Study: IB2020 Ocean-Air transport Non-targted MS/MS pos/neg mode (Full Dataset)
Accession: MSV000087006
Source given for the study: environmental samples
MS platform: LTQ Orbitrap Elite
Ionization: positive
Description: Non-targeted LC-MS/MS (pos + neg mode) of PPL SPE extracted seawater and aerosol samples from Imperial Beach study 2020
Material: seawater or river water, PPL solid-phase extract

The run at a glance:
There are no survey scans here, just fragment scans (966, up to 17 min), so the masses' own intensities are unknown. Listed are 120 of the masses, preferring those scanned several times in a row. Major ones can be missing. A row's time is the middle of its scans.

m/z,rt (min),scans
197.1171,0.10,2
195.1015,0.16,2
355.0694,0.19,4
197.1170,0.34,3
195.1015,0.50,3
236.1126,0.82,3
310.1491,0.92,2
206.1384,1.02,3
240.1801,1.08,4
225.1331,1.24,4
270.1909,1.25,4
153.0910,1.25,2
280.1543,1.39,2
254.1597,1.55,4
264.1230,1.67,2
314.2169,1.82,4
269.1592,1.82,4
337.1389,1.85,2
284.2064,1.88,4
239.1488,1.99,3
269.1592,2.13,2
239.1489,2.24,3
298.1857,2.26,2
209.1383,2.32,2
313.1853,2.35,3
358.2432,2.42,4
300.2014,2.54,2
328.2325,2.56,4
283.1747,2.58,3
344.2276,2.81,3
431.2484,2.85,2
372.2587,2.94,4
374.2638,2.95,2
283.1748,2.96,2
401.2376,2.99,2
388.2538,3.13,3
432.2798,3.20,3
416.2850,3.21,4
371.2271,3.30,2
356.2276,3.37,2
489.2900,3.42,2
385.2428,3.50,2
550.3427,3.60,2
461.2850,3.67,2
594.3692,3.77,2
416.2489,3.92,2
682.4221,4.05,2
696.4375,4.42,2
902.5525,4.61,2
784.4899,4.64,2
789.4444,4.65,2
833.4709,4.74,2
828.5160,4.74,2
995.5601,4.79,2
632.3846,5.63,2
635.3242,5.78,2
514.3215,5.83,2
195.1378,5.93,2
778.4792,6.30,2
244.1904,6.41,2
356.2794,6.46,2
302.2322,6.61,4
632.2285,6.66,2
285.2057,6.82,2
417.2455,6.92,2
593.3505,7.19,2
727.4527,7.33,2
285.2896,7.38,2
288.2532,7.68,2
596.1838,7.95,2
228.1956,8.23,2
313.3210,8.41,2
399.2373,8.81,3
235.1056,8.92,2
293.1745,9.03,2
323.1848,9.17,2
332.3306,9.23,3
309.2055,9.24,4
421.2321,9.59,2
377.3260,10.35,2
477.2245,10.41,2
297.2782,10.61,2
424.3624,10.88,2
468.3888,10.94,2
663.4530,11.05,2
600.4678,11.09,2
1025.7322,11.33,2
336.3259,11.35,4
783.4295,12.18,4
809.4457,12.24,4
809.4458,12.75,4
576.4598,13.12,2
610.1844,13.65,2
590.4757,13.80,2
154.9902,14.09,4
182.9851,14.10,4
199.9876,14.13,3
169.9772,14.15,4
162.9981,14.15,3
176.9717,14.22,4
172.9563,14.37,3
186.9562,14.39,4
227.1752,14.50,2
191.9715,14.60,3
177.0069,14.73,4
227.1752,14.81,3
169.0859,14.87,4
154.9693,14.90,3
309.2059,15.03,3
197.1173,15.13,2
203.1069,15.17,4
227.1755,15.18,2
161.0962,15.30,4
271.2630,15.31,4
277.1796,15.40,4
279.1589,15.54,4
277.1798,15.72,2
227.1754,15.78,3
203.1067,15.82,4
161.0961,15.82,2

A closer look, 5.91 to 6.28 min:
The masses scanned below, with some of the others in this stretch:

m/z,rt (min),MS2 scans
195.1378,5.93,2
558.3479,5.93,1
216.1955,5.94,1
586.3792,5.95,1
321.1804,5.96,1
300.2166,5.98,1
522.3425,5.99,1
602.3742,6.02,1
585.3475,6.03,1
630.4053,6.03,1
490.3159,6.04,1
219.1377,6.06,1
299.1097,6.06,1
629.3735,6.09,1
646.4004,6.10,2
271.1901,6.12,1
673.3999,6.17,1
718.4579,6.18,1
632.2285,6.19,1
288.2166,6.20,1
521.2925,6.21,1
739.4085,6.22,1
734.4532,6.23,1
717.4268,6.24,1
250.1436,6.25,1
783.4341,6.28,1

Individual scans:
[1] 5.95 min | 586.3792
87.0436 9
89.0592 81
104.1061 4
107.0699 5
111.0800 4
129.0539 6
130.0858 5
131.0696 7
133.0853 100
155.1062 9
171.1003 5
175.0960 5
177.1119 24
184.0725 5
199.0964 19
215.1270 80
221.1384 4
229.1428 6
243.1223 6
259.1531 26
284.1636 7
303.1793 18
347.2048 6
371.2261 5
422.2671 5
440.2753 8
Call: Likely formula C27H52O12 ([M+NH4]+, ion C27H56NO12+). This scan alone may not settle the call. Estimated probability 0.90.
Peak assignments: 87.0436: C4H7O2+; 89.0592: C4H9O2+; 107.0699: C4H11O3+; 111.0800: C7H11O+; 129.0539: C6H9O3+; 131.0696: C6H11O3+; 133.0853: C6H13O3+; 155.1062: C9H15O2+; 171.1003: C9H15O3+; 175.0960: C8H15O4+; 177.1119: C8H17O4+; 199.0964: C10H15O4+; 215.1270: C11H19O4+; 229.1428: C12H21O4+; 243.1223: C12H19O5+; 259.1531: C13H23O5+; 284.1636: C18H22NO2+; 303.1793: C15H27O6+; 371.2261: C16H35O9+

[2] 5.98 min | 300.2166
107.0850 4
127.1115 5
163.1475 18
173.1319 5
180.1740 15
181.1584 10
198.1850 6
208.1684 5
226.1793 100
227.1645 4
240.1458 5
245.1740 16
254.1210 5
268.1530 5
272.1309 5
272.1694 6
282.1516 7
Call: Likely formula C16H29NO4 ([M+H]+, ion C16H30NO4+). Estimated probability 0.75.
Peak assignments: 107.0850: C8H11+ (loss of C8H19NO4); 127.1115: C8H15O+ (loss of C8H15NO3); 163.1475: C12H19+ (loss of C4H11NO4); 173.1319: C13H17+; 180.1740: C12H22N+ (loss of C4H8O4); 181.1584: C12H21O+ (loss of C4H9NO3); 198.1850: C12H24NO+ (loss of C4H6O3); 208.1684: C13H22NO+ (loss of C3H8O3); 226.1793: C13H24NO2+ (loss of C3H6O2); 245.1740: C13H25O4+ (loss of C3H5N)

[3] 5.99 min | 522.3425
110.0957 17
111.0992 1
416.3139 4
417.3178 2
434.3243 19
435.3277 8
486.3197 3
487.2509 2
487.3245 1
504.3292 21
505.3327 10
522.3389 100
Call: Tentative composition C29H48NO7+. Estimated probability 0.70.
Peak assignments: 110.0957: C7H12N+; 416.3139: C26H42NO3+ (loss of C3H6O4); 434.3243: C26H44NO4+ (loss of C3H4O3); 486.3197: C29H44NO5+ (loss of 2 H2O); 504.3292: C29H46NO6+ (loss of H2O); 522.3389: precursor

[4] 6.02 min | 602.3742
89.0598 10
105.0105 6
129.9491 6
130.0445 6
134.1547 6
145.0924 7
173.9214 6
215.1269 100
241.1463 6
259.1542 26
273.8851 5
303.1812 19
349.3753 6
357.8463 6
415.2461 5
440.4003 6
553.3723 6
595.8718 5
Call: Likely formula C27H52O13 ([M+NH4]+, ion C27H56NO13+). This scan alone may not settle the call. Estimated probability 0.92.
Ranked candidates for C27H52O13 [M+NH4]+: 0.13 O=C(O)CCCCCCCC(=O)OCCOCCOCCOCCOCCOCCOCCOCCOCCO (in silico); 0.06 O=C(CCCCCCCC(=O)OCCOCCOCCOCCOCCO)OCCOCCOCCOCCO (in silico); 0.81 something else
Peak assignments: 89.0598: C4H9O2+; 215.1269: C11H19O4+; 303.1812: C18H25NO3+•

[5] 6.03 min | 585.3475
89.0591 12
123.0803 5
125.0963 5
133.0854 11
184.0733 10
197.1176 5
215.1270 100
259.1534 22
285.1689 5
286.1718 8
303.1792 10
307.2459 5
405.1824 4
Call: Elutes with scan 4, and the two masses fit one molecule, C27H52O13, as [M+NH4]+ there and [M+H]+ here. So this ion is probably C27H53O13+.
Ranked candidates for C27H52O13 [M+H]+: 0.09 O=C(O)CCCCCCCC(=O)OCCOCCOCCOCCOCCOCCOCCOCCOCCO (in silico); 0.08 O=C(CCCCCCCC(=O)OCCOCCOCCOCCOCCO)OCCOCCOCCOCCO (in silico); 0.83 something else
Peak assignments: 89.0591: C4H9O2+; 123.0803: C8H11O+; 125.0963: C8H13O+; 133.0854: C6H13O3+; 215.1270: C11H19O4+; 259.1534: C13H23O5+; 285.1689: C15H25O5+; 303.1792: C15H27O6+; 307.2459: C16H35O5+

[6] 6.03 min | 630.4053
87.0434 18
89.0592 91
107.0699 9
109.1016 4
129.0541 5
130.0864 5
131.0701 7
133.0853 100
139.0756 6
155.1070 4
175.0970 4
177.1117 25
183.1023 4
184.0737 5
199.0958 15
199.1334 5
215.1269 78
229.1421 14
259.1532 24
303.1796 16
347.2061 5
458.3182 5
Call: Likely formula C29H56O13 ([M+NH4]+, ion C29H60NO13+). This scan alone may not settle the call. Estimated probability 0.89.
Peak assignments: 87.0434: C4H7O2+; 89.0592: C4H9O2+; 107.0699: C4H11O3+; 129.0541: C6H9O3+; 131.0701: C6H11O3+; 133.0853: C6H13O3+; 139.0756: C8H11O2+; 177.1117: C8H17O4+; 199.0958: C10H15O4+; 215.1269: C11H19O4+; 229.1421: C12H21O4+; 259.1532: C13H23O5+; 303.1796: C15H27O6+

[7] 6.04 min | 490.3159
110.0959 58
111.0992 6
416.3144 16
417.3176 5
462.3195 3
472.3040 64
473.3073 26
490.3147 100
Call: Tentative composition C28H44NO6+. Estimated probability 0.62.
Ranked candidates for C28H43NO6 [M+H]+: 0.18 Borrelidin, CC1CC(C)CC(C)C(O)C(C#N)=CC=CCC(C2CCCC2C(=O)O)OC(=O)CC(O)C(C)C1; 0.82 something else
Peak assignments: 110.0959: C7H12N+; 416.3144: C26H42NO3+ (loss of C2H2O3); 462.3195: C27H44NO5+ (loss of CO); 472.3040: C28H42NO5+ (loss of H2O); 490.3147: precursor

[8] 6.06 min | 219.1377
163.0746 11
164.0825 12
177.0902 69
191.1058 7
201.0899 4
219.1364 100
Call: Ion formula C14H19O2+; adduct and structure open. Estimated probability 0.99.
Peak assignments: 163.0746: C10H11O2+ (loss of C4H8); 164.0825: C10H12O2+•; 177.0902: C11H13O2+ (loss of C3H6); 191.1058: C12H15O2+ (loss of C2H4); 219.1364: precursor

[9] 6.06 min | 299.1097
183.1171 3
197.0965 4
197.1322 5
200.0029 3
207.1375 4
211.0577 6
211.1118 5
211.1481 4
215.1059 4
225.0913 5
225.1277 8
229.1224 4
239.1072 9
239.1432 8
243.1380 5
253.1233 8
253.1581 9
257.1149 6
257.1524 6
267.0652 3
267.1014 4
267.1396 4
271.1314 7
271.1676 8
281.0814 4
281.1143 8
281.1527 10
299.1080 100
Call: Reads as calcium adduct ion (CaC12H23N2O2S+). Estimated probability 0.58.

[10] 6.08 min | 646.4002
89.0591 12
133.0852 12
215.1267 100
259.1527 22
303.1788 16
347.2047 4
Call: Likely formula C29H56O14 ([M+NH4]+, ion C29H60NO14+). Estimated probability 0.98.
Ranked candidates for C29H56O14 [M+NH4]+: 0.16 O=C(O)CCCCCCCC(=O)OCCOCCOCCOCCOCCOCCOCCOCCOCCOCCO (in silico); 0.84 something else
Peak assignments: 89.0591: C4H9O2+; 133.0852: C6H13O3+; 215.1267: C11H19O4+; 259.1527: C13H23O5+; 303.1788: C15H27O6+; 347.2047: C17H31O7+

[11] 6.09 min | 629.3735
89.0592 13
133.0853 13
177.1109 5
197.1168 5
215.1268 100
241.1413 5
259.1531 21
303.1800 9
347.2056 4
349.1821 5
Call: Elutes with scan 10, and together they fit one molecule, C29H56O14, as [M+NH4]+ there and [M+H]+ here. That would make the ion C29H57O14+.
Ranked candidates for C29H56O14 [M+H]+: 0.14 O=C(O)CCCCCCCC(=O)OCCOCCOCCOCCOCCOCCOCCOCCOCCOCCO (in silico); 0.03 O=C(CCCCCCCC(=O)OCCOCCOCCOCCOCCO)OCCOCCOCCOCCOCCO (in silico); 0.03 O=C(CCCCCCCC(=O)OCCOCCOCCOCCOCCOCCO)OCCOCCOCCOCCO (in silico); 0.80 something else
Peak assignments: 89.0592: C4H9O2+; 133.0853: C6H13O3+; 177.1109: C8H17O4+; 197.1168: C11H17O3+; 215.1268: C11H19O4+; 241.1413: C13H21O4+; 259.1531: C13H23O5+; 347.2056: C17H31O7+

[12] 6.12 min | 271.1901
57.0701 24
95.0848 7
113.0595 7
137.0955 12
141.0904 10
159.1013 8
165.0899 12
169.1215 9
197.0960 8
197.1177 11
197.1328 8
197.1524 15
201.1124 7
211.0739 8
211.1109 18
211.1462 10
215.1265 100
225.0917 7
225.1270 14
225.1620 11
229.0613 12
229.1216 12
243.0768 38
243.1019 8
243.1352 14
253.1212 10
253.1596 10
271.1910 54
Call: Ion formula C15H27O4+; adduct and structure open. This scan alone may not settle the call.

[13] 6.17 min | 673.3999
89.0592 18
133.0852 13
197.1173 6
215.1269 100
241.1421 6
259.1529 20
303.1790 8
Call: Ion formula C31H61O15+; adduct and structure open. Estimated probability 0.97.
Peak assignments: 89.0592: C4H9O2+; 133.0852: C6H13O3+; 215.1269: C11H19O4+; 241.1421: C13H21O4+; 259.1529: C13H23O5+; 303.1790: C15H27O6+

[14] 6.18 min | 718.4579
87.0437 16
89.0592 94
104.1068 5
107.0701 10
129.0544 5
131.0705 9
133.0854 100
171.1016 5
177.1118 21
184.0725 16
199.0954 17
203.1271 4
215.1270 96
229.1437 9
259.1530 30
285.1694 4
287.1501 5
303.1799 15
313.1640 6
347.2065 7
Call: Likely formula C33H64O15 ([M+NH4]+, ion C33H68NO15+). Estimated probability 0.88.
Peak assignments: 87.0437: C4H7O2+; 89.0592: C4H9O2+; 107.0701: C4H11O3+; 129.0544: C6H9O3+; 131.0705: C6H11O3+; 133.0854: C6H13O3+; 171.1016: C9H15O3+; 177.1118: C8H17O4+; 199.0954: C10H15O4+; 203.1271: C10H19O4+; 215.1270: C11H19O4+; 259.1530: C13H23O5+

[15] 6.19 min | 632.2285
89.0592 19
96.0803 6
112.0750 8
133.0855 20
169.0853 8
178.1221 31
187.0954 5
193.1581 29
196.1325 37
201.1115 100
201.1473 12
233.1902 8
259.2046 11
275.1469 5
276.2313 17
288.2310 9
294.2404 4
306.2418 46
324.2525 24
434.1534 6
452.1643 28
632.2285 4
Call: Mass differences fit C6H12O6 to 452.1643. Low-mass fragments fit 169.0853 C9H13O3+, 133.0855 C6H13O3+, 112.0750 C6H10NO+, 96.0803 C6H10N+, 89.0592 C4H9O2+. Tentative formulas, best first: C26H38N3O15+ 0.11. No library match.

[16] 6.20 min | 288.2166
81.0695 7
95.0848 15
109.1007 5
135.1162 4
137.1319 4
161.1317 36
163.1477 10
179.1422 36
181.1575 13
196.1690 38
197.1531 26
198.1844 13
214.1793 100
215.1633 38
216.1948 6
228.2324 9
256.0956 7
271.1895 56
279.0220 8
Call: Ion formula C15H30NO4+; adduct and structure open. Estimated probability 0.99.
Peak assignments: 81.0695: C6H9+; 95.0848: C7H11+ (loss of C8H19NO4); 109.1007: C8H13+ (loss of C7H17NO4); 135.1162: C10H15+; 137.1319: C10H17+ (loss of C5H13NO4); 161.1317: C12H17+; 163.1477: C12H19+; 179.1422: C12H19O+; 181.1575: C12H21O+ (loss of C3H9NO3); 196.1690: C12H22NO+ (loss of C3H8O3); 197.1531: C12H21O2+ (loss of C3H9NO2); 198.1844: C12H24NO+ (loss of C3H6O3); 214.1793: C12H24NO2+ (loss of C3H6O2); 215.1633: C12H23O3+ (loss of C3H7NO); 216.1948: C12H26NO2+ (loss of C3H4O2); 271.1895: C15H27O4+ (loss of NH3)

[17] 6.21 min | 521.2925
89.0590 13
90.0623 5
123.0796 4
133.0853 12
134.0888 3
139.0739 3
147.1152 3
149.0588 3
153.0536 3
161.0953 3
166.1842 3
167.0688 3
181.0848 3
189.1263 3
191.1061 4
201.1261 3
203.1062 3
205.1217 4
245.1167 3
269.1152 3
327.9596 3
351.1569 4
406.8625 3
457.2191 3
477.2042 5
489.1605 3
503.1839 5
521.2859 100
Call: Low-mass fragments fit 153.0536 C8H9O3+, 133.0853 C6H13O3+, 123.0796 C8H11O+, 89.0590 C4H9O2+. Formula: undetermined. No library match.

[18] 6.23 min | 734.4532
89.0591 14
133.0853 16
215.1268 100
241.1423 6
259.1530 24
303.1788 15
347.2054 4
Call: Likely formula C33H64O16 ([M+NH4]+, ion C33H68NO16+). Estimated probability 0.87.
Peak assignments: 89.0591: C4H9O2+; 133.0853: C6H13O3+; 215.1268: C11H19O4+; 241.1423: C13H21O4+; 259.1530: C13H23O5+; 303.1788: C15H27O6+; 347.2054: C17H31O7+

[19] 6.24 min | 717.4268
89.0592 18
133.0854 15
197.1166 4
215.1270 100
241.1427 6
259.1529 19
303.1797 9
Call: Elutes with scan 18, and the two masses fit one molecule, C33H64O16, as [M+NH4]+ there and [M+H]+ here. So this ion is probably C33H65O16+.
Peak assignments: 89.0592: C4H9O2+; 133.0854: C6H13O3+; 197.1166: C11H17O3+; 215.1270: C11H19O4+; 241.1427: C13H21O4+; 259.1529: C13H23O5+; 303.1797: C15H27O6+

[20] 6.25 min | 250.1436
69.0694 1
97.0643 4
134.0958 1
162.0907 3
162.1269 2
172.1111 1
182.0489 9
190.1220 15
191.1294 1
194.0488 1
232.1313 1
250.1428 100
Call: Ion formula C14H20NO3+; adduct and structure open. Estimated probability 1.00.
Peak assignments: 69.0694: C5H9+ (loss of C9H11NO3); 97.0643: C6H9O+ (loss of C8H11NO2); 134.0958: C9H12N+ (loss of C5H8O3); 162.0907: C10H12NO+ (loss of C4H8O2); 162.1269: C11H16N+ (loss of C3H4O3); 172.1111: C12H14N+ (loss of C2H6O3); 190.1220: C12H16NO+ (loss of C2H4O2); 232.1313: C14H18NO2+ (loss of H2O); 250.1428: precursor

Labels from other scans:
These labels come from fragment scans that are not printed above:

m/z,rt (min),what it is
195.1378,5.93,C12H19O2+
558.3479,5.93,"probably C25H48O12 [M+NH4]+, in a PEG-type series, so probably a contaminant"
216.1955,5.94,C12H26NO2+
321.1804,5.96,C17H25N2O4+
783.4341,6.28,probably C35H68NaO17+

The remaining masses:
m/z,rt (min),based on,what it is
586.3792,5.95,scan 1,probably C27H52O12 [M+NH4]+
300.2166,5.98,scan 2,probably C16H29NO4 [M+H]+
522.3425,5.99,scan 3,tentatively C29H48NO7+
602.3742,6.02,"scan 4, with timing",probably [M+NH4]+ of the molecule that gives 585.3475 (C27H52O13)
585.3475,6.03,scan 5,probably C27H52O13 [M+H]+
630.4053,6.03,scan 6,probably C29H56O13 [M+NH4]+
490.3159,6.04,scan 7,tentatively C28H44NO6+
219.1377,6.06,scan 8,C14H19O2+
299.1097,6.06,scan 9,probably a calcium adduct ion
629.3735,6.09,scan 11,probably C29H56O14 [M+H]+
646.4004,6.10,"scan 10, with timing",probably [M+NH4]+ of the molecule that gives 629.3735 (C29H56O14)
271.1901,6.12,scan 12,probably C15H27O4+
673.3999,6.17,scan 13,C31H61O15+
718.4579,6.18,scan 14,probably C33H64O15 [M+NH4]+
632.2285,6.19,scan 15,unknown
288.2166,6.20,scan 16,C15H30NO4+
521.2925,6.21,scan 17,unknown
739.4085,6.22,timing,"probably [M+Na]+ of the molecule that gives 734.4532 (C33H64O16), in a PEG-type series, so probably a contaminant"
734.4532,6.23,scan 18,"probably C33H64O16 [M+NH4]+, in a PEG-type series, so probably a contaminant"
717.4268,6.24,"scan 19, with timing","probably [M+H]+ of the molecule that gives 734.4532 (C33H64O16), in a PEG-type series, so probably a contaminant"
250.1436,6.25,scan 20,C14H20NO3+

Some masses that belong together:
- At 6.03 min, 2 masses probably come from one molecule, C27H52O13: 585.3475 [M+H]+ and 602.3742 [M+NH4]+.
- At 6.09 min, 2 masses probably come from one molecule, C29H56O14: 629.3735 [M+H]+ and 646.4004 [M+NH4]+.
- At 6.23 min, 3 masses probably come from one molecule, C33H64O16, in a PEG-type series, so probably a contaminant: 734.4532 [M+NH4]+, 717.4268 [M+H]+ and 739.4085 [M+Na]+.